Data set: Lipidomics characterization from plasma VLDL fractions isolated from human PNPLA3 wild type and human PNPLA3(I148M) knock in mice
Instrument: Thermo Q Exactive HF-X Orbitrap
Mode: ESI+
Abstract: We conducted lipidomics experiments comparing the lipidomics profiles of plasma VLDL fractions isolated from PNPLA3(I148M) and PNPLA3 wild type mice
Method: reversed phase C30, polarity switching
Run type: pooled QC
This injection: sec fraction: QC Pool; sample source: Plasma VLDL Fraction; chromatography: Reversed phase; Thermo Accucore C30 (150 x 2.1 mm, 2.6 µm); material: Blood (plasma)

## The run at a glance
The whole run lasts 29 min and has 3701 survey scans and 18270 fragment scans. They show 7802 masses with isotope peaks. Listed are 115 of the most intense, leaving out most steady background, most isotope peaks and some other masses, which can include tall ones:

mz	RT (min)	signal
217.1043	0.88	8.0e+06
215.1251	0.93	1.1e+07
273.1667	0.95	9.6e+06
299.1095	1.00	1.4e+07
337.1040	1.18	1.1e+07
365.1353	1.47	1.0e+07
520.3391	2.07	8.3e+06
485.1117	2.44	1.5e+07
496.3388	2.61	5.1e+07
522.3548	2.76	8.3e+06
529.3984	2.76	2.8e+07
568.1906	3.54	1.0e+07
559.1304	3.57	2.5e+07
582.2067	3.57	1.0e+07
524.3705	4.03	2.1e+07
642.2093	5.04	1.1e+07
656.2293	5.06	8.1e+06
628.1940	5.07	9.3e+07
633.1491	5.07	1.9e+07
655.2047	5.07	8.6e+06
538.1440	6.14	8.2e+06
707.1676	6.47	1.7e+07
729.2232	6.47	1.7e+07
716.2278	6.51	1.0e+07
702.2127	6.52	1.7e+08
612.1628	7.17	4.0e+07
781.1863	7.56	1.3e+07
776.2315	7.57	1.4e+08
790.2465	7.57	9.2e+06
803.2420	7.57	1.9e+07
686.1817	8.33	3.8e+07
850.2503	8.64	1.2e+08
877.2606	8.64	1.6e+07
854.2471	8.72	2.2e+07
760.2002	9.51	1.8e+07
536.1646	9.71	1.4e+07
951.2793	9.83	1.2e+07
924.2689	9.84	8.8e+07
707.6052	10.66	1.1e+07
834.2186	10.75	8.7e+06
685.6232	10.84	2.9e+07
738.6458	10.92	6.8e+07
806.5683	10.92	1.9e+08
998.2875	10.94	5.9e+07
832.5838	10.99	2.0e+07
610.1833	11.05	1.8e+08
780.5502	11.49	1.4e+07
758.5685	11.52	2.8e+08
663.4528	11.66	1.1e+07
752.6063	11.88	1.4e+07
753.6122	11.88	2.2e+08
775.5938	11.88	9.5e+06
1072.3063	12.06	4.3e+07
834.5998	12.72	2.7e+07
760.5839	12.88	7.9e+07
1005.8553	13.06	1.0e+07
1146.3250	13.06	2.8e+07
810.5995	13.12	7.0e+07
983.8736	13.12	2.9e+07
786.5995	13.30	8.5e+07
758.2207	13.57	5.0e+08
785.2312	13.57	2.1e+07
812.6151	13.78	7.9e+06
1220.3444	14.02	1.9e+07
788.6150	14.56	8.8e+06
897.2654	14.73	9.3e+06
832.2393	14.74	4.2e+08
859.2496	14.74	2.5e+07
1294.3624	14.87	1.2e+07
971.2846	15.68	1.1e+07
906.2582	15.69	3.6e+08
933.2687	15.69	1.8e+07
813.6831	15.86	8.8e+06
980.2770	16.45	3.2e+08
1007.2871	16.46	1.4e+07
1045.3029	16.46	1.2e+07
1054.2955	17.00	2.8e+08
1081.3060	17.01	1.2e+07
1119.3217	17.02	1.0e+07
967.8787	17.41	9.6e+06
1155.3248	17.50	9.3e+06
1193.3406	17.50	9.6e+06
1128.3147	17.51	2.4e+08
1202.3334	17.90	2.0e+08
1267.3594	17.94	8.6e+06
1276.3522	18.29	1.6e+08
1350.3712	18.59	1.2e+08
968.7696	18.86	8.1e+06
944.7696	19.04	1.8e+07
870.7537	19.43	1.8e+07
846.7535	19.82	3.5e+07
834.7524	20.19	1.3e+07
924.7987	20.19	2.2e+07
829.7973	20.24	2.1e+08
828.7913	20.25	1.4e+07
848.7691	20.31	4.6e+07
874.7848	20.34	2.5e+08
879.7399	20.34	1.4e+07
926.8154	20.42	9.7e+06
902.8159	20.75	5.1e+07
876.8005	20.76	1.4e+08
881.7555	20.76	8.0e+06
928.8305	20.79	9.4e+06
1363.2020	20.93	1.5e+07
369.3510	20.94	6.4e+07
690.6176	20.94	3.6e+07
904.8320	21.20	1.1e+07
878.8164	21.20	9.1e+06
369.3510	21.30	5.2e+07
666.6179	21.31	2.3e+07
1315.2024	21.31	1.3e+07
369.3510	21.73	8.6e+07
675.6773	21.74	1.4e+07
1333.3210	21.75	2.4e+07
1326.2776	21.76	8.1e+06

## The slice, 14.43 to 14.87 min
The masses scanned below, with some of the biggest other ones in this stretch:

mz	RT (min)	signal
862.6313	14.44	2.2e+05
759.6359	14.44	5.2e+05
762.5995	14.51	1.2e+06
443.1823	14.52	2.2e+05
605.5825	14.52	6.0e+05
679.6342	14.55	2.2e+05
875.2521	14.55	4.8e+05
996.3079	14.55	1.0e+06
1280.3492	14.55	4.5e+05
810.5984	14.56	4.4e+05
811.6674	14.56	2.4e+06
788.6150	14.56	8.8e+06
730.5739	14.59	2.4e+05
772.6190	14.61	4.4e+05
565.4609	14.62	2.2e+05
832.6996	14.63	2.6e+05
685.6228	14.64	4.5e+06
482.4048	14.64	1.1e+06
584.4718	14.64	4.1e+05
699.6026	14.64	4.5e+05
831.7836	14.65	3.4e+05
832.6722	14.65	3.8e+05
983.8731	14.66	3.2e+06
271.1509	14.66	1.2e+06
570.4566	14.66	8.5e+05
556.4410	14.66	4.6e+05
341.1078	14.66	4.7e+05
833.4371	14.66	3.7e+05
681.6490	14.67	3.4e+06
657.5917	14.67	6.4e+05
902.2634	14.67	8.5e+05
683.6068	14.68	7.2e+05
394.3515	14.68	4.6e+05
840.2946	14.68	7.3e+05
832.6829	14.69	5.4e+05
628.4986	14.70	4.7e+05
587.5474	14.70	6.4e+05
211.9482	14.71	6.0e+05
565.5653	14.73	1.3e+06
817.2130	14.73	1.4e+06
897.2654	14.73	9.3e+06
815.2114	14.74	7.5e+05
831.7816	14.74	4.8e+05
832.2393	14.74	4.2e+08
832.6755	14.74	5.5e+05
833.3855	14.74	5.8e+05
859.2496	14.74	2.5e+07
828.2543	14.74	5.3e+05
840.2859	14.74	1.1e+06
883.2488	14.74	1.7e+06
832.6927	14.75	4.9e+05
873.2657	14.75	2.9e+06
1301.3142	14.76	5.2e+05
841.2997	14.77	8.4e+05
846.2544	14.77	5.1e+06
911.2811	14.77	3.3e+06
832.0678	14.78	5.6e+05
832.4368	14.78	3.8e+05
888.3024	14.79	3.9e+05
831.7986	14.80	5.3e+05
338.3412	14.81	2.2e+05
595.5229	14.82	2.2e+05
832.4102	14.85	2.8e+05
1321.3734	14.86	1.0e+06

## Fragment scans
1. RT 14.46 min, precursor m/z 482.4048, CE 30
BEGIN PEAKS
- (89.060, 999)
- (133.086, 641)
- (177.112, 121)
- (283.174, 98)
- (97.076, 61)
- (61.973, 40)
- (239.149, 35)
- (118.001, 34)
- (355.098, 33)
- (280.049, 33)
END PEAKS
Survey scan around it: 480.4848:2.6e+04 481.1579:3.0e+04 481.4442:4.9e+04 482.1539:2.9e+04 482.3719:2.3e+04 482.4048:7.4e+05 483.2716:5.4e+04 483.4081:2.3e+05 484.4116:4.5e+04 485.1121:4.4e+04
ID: Ion C25H56NO7+, likely [M+NH4]+ of C25H52O7; structure open. Confidence 0.92. Likely class: Organooxygen compounds.
Candidates for C25H52O7 [M+NH4]+, with the chance of each: CCCCCCCCCCCCCOCCOCCOCCOCCOCCOCCO, p=0.28; CCCCCCCCCCCC(C)OCCOCCOCCOCCOCCOCCO (in silico), p=0.06; something else, p=0.66

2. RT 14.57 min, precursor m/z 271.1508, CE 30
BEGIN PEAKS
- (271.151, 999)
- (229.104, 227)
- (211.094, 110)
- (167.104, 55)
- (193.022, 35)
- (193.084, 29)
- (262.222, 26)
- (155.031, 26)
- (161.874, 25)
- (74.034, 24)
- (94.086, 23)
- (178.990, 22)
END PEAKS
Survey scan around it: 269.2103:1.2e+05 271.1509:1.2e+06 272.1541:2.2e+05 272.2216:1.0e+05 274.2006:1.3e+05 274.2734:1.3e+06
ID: Losses from the precursor: C3H6 to 229.104. No confident formula. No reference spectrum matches.

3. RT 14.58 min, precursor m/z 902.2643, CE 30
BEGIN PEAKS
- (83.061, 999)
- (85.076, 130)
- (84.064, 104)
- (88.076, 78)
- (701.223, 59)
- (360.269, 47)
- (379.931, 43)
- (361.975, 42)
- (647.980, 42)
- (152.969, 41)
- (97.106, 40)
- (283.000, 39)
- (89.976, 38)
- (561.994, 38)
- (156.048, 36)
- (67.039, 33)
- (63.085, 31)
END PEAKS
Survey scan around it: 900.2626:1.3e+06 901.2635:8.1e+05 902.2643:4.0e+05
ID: By mass alone: 88.076 C4H10NO+, 85.076 C4H9N2+, 83.061 C4H7N2+. No confident formula. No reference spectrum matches.

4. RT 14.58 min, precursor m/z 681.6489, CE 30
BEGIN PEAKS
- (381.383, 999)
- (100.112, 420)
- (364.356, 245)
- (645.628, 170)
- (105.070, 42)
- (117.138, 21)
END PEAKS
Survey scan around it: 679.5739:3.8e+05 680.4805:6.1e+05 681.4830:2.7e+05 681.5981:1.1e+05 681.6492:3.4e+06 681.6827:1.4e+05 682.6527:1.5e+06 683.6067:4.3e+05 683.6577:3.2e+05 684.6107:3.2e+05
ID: The ion is C42H85N2O4+.

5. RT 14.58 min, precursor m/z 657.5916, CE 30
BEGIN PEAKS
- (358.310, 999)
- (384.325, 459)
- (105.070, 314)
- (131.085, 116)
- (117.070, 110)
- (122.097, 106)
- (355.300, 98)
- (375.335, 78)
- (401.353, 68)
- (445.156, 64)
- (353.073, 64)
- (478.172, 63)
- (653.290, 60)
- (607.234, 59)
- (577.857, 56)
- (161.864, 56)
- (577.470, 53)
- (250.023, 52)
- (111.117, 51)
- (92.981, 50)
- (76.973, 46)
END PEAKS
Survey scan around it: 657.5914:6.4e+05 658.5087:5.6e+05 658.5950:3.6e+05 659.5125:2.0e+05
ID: Best ion formula, uncertain: C42H77N2O3+.

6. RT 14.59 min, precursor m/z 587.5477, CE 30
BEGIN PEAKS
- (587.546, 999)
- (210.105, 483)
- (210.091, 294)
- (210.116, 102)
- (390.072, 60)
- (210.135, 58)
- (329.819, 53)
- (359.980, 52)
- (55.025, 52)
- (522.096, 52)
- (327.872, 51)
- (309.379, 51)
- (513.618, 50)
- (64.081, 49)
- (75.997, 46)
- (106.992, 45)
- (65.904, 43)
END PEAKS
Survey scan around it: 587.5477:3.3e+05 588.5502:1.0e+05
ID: The ion is C36H72N2NaO2+. Another ion of the same compound would help confirm this.

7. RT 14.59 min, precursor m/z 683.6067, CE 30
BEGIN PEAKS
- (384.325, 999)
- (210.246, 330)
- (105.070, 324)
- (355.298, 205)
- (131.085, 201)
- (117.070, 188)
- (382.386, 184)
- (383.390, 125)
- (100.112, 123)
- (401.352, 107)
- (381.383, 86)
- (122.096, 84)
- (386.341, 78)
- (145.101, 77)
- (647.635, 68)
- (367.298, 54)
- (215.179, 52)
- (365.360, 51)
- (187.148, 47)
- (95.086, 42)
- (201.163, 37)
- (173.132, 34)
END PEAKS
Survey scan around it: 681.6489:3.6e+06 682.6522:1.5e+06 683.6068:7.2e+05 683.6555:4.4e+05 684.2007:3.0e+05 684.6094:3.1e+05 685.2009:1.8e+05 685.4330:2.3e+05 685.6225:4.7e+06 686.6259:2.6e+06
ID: By mass alone: 145.101 C11H13+, 131.085 C10H11+, 122.096 C8H12N+, 117.070 C9H9+, 105.070 C8H9+, 100.112 C6H14N+. No confident formula. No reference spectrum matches.

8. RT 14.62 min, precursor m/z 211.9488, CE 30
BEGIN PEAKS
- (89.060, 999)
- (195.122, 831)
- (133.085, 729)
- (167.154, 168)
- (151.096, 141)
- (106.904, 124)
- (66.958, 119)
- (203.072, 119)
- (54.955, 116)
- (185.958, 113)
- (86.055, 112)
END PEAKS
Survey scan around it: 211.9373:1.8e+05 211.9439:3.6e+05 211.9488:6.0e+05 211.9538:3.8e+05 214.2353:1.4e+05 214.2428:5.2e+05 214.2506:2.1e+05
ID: No confident formula. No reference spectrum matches. The spectrum may be mixed.

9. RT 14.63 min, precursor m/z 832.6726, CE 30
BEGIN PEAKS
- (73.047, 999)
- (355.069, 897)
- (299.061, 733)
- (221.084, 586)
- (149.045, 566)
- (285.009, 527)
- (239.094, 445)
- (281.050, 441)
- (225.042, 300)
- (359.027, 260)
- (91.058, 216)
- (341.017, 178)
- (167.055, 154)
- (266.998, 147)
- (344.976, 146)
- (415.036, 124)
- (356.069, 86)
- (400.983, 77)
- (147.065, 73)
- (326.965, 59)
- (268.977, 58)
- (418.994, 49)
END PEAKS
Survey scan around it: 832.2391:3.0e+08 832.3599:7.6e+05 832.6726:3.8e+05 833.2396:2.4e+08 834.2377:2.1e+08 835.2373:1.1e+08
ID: By mass alone: 149.045 C5H9O5+, 147.065 C6H11O4+. No confident formula. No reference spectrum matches. The spectrum may be mixed.

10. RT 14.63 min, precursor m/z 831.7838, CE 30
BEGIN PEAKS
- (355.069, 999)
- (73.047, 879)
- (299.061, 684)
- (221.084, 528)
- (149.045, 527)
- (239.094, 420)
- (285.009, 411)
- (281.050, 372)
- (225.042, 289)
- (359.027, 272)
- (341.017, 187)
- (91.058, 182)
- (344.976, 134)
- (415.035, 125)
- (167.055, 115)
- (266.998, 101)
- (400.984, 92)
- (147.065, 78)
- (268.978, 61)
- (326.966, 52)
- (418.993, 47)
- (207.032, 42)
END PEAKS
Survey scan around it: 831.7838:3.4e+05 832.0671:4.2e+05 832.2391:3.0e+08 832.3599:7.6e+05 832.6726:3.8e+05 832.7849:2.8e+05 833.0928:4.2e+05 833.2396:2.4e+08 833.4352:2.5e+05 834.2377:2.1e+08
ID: By mass alone: 149.045 C5H9O5+, 147.065 C6H11O4+. No confident formula. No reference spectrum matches. The spectrum may be mixed.

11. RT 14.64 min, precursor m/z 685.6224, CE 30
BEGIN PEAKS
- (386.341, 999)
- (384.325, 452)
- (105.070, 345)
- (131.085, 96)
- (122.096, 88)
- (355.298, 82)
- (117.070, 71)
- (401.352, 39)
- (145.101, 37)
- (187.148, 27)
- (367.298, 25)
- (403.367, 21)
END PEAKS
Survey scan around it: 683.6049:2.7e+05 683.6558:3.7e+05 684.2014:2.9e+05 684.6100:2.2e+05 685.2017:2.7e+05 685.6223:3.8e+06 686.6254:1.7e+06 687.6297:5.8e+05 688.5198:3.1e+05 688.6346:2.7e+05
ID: Best ion formula, uncertain: C44H81N2O3+.

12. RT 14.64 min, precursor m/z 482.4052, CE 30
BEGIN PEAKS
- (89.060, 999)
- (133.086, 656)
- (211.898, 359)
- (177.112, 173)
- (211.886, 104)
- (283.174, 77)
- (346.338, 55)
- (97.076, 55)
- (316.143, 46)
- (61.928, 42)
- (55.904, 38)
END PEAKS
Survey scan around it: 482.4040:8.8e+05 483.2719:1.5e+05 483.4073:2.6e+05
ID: Ion C25H56NO7+, likely [M+NH4]+ of C25H52O7; structure open. Confidence 0.95. Likely class: Organooxygen compounds.
Annotated peaks: 283.174: C12H27O7+ (loss of C13H29N)
Candidates for C25H52O7 [M+NH4]+, with the chance of each: CCCCCCCCCCCCCOCCOCCOCCOCCOCCOCCO, p=0.50; something else, p=0.50

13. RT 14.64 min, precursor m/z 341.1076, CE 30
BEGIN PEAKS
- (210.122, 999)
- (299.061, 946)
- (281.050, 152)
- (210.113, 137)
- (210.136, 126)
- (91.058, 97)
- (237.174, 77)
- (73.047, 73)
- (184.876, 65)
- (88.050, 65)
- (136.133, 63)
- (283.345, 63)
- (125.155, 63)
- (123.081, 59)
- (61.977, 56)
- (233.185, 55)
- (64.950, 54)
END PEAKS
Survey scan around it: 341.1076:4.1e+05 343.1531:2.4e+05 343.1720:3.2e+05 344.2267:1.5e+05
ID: Losses from the precursor: C3H6 to 299.061. By mass alone: 123.081 C8H11O+. No confident formula. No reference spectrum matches.

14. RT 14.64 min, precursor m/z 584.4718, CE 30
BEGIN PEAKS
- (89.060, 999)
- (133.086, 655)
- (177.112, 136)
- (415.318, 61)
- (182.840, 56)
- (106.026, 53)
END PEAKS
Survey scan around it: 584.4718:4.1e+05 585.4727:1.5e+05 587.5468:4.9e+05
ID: [M+NH4]+ of C30H62O9; a weak lead is CCCCCCCCCCCCCCOCCOCCOCCOCCOCCOCCOCCOCCO or something close to it. Confidence 0.52. Likely class: Organooxygen compounds.
Annotated peaks: 177.112: C8H17O4+; 133.086: C6H13O3+; 89.060: C4H9O2+
Candidates for C30H62O9 [M+NH4]+, with the chance of each: CCCCCCCCCCCCCCOCCOCCOCCOCCOCCOCCOCCOCCO, p=0.46; something else, p=0.54

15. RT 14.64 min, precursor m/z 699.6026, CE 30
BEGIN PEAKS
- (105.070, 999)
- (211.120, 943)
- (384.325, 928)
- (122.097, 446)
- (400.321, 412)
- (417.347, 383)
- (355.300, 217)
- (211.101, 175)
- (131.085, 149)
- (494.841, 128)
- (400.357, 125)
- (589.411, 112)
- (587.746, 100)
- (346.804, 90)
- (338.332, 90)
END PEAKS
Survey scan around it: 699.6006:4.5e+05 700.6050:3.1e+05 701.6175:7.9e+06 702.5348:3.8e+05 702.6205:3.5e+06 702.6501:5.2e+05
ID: Formula candidates: C44H79N2O4+ 0.78. Top candidate: [M+H]+ of C44H78N2O4. Assuming C44H79N2O4+: assigned ions: 417.347 C26H45N2O2+, 400.357 C27H46NO+, 400.321 C26H42NO2+, 355.300 C25H39O+, 131.085 C10H11+, 122.097 C8H12N+, 105.070 C8H9+. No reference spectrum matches.

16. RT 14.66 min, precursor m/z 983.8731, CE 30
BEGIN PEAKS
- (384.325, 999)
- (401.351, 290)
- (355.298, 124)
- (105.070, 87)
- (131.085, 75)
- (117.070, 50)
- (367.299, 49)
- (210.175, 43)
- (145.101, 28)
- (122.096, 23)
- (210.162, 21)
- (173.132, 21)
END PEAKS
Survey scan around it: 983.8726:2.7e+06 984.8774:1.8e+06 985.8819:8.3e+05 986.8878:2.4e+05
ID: By mass alone: 131.085 C10H11+, 105.070 C8H9+. No confident formula. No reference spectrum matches.

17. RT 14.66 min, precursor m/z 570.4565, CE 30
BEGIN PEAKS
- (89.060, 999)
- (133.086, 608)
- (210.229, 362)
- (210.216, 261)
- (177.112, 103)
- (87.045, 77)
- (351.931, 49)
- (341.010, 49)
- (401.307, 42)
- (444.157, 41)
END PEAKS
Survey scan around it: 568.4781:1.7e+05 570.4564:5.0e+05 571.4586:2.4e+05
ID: Ion C29H64NO9+, likely [M+NH4]+ of C29H60O9; structure open. Confidence 0.91. Likely class: Organooxygen compounds.
Annotated peaks: 177.112: C8H17O4+; 133.086: C6H13O3+; 89.060: C4H9O2+; 87.045: C4H7O2+
Candidates for C29H60O9 [M+NH4]+, with the chance of each: CCCCCCCCCCCC(C)OCCOCCOCCOCCOCCOCCOCCOCCO, p=0.26; CCCCCCCCCCCCCOCCOCCOCCOCCOCCOCCOCCOCCO, p=0.14; CCCCCCCCCCC(CC)OCCOCCOCCOCCOCCOCCOCCOCCO (in silico), p=0.04; CCCCCCC(CCCCCC)OCCOCCOCCOCCOCCOCCOCCOCCO (in silico), p=0.03; something else, p=0.53

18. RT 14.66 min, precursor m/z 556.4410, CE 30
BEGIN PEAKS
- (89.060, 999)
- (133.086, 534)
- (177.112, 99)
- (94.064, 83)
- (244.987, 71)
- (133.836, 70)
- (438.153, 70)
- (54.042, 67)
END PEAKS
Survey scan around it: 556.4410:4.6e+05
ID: [M+NH4]+ of C28H58O9; a weak lead is Octaethylene glycol monododecyl ether, CCCCCCCCCCCCOCCOCCOCCOCCOCCOCCOCCOCCO or something close to it. Confidence 0.52. Likely class: Organooxygen compounds.
Annotated peaks: 177.112: C8H17O4+; 133.086: C6H13O3+; 89.060: C4H9O2+
Candidates for C28H58O9 [M+NH4]+, with the chance of each: Octaethylene glycol monododecyl ether, CCCCCCCCCCCCOCCOCCOCCOCCOCCOCCOCCOCCO, p=0.44; something else, p=0.56

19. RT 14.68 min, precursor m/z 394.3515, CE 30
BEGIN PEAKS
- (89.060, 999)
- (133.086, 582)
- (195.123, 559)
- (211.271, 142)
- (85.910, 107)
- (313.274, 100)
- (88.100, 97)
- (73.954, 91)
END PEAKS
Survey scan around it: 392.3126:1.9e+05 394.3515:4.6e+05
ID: Ion C21H48NO5+, likely [M+NH4]+ of C21H44O5; structure open. Confidence 0.94. Likely class: Organooxygen compounds.
Annotated peaks: 313.274: C19H37O3+; 195.123: C8H19O5+ (loss of C13H29N)
Candidates for C21H44O5 [M+NH4]+, with the chance of each: 2-[2-[2-(2-tridecoxyethoxy)ethoxy]ethoxy]ethanol, CCCCCCCCCCCCCOCCOCCOCCOCCO, p=0.16; CCCCCCCCCCCC(C)OCCOCCOCCOCCO (in silico), p=0.03; something else, p=0.81

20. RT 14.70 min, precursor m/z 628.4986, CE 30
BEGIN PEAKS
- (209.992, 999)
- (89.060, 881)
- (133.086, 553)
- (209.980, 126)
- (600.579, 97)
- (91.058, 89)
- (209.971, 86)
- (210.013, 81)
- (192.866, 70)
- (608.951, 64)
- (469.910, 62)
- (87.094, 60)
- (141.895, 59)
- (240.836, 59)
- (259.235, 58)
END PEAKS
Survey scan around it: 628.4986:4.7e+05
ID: By mass alone: 133.086 C6H13O3+, 89.060 C4H9O2+. No confident formula. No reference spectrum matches.

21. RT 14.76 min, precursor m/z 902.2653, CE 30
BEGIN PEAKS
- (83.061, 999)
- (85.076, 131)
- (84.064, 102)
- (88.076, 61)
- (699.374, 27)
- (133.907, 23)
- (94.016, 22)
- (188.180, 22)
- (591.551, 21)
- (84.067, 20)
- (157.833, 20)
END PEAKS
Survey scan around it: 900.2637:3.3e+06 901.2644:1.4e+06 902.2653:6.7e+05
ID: By mass alone: 88.076 C4H10NO+, 85.076 C4H9N2+, 83.061 C4H7N2+. No confident formula. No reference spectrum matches.

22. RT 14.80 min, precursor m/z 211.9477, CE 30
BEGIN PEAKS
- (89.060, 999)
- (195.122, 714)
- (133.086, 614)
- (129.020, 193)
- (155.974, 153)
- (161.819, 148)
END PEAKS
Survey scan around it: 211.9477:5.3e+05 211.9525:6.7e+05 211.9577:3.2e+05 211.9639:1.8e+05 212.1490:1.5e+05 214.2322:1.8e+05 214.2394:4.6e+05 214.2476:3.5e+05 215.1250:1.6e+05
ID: No confident formula. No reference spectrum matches. The spectrum may be mixed.

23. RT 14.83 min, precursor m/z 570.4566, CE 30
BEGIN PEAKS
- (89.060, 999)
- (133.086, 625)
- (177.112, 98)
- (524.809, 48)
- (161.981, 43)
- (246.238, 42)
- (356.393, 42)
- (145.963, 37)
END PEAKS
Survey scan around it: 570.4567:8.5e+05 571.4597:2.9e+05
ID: Ion C29H64NO9+, likely [M+NH4]+ of C29H60O9; structure open. Confidence 0.93. Likely class: Organooxygen compounds.
Annotated peaks: 177.112: C8H17O4+; 133.086: C6H13O3+; 89.060: C4H9O2+
Candidates for C29H60O9 [M+NH4]+, with the chance of each: CCCCCCCCCCCC(C)OCCOCCOCCOCCOCCOCCOCCOCCO, p=0.26; CCCCCCCCCCCCCOCCOCCOCCOCCOCCOCCOCCOCCO, p=0.14; CCCCCCCCCCC(CC)OCCOCCOCCOCCOCCOCCOCCOCCO (in silico), p=0.04; CCCCCCC(CCCCCC)OCCOCCOCCOCCOCCOCCOCCOCCO (in silico), p=0.03; something else, p=0.53

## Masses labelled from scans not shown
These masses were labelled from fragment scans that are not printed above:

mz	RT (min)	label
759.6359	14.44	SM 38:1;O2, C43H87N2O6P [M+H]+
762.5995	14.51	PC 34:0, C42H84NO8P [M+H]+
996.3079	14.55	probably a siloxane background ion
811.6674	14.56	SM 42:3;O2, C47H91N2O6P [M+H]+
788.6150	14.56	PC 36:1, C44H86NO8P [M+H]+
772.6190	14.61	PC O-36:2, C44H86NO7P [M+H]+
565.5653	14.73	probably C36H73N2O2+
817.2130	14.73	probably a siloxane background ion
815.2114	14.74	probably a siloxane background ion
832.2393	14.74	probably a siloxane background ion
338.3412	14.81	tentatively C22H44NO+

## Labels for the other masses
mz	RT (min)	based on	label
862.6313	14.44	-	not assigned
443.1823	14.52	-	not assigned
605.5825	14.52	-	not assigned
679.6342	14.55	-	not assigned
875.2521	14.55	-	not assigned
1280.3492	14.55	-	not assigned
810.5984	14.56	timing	probably [M+Na]+ of the molecule that gives 788.6150 (PC 36:1)
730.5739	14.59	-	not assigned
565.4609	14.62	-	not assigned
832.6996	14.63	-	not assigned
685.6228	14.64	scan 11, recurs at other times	tentatively C44H81N2O3+ (perhaps background, or a peak's tail)
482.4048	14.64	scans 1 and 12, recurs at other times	probably C25H52O7 [M+NH4]+ (perhaps background, or a peak's tail)
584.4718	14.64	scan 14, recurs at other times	tentatively CCCCCCCCCCCCCCOCCOCCOCCOCCOCCOCCOCCOCCO or an isomer, C30H62O9 [M+NH4]+, usually a lab contaminant (perhaps background, or a peak's tail)
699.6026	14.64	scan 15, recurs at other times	not assigned (perhaps background, or a peak's tail)
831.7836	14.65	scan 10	not assigned
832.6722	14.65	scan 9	not assigned
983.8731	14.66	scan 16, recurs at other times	not assigned (perhaps background, or a peak's tail)
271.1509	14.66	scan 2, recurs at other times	not assigned (perhaps background, or a peak's tail)
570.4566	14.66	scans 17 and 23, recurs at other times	probably C29H60O9 [M+NH4]+ (perhaps background, or a peak's tail)
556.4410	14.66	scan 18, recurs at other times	tentatively Octaethylene glycol monododecyl ether or an isomer, C28H58O9 [M+NH4]+, usually a lab contaminant (perhaps background, or a peak's tail)
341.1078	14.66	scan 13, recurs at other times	not assigned (perhaps background, or a peak's tail)
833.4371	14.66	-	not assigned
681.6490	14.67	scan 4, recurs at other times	probably C42H85N2O4+ (perhaps background, or a peak's tail)
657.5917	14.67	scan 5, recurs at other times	tentatively C42H77N2O3+ (perhaps background, or a peak's tail)
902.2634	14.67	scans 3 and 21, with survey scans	probably an isotope peak of 900.2638
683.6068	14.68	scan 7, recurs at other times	not assigned (perhaps background, or a peak's tail)
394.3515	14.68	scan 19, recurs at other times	probably C21H44O5 [M+NH4]+ (perhaps background, or a peak's tail)
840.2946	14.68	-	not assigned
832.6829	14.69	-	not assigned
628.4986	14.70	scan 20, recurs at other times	not assigned (perhaps background, or a peak's tail)
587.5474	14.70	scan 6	probably C36H72N2NaO2+
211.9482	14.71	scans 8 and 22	not assigned
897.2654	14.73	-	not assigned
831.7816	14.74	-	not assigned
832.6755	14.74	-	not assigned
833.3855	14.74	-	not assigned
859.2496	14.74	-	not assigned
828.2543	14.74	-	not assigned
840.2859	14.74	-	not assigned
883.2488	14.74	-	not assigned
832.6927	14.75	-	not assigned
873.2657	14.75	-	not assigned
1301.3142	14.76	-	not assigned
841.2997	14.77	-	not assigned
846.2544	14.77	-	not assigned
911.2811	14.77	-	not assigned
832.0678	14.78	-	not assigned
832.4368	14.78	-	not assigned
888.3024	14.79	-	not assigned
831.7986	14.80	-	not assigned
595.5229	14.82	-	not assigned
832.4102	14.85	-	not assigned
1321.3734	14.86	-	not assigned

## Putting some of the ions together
- At 14.56 min, 2 masses probably come from one molecule, PC 36:1 (C44H86NO8P): 788.6150 [M+H]+ and 810.5984 [M+Na]+.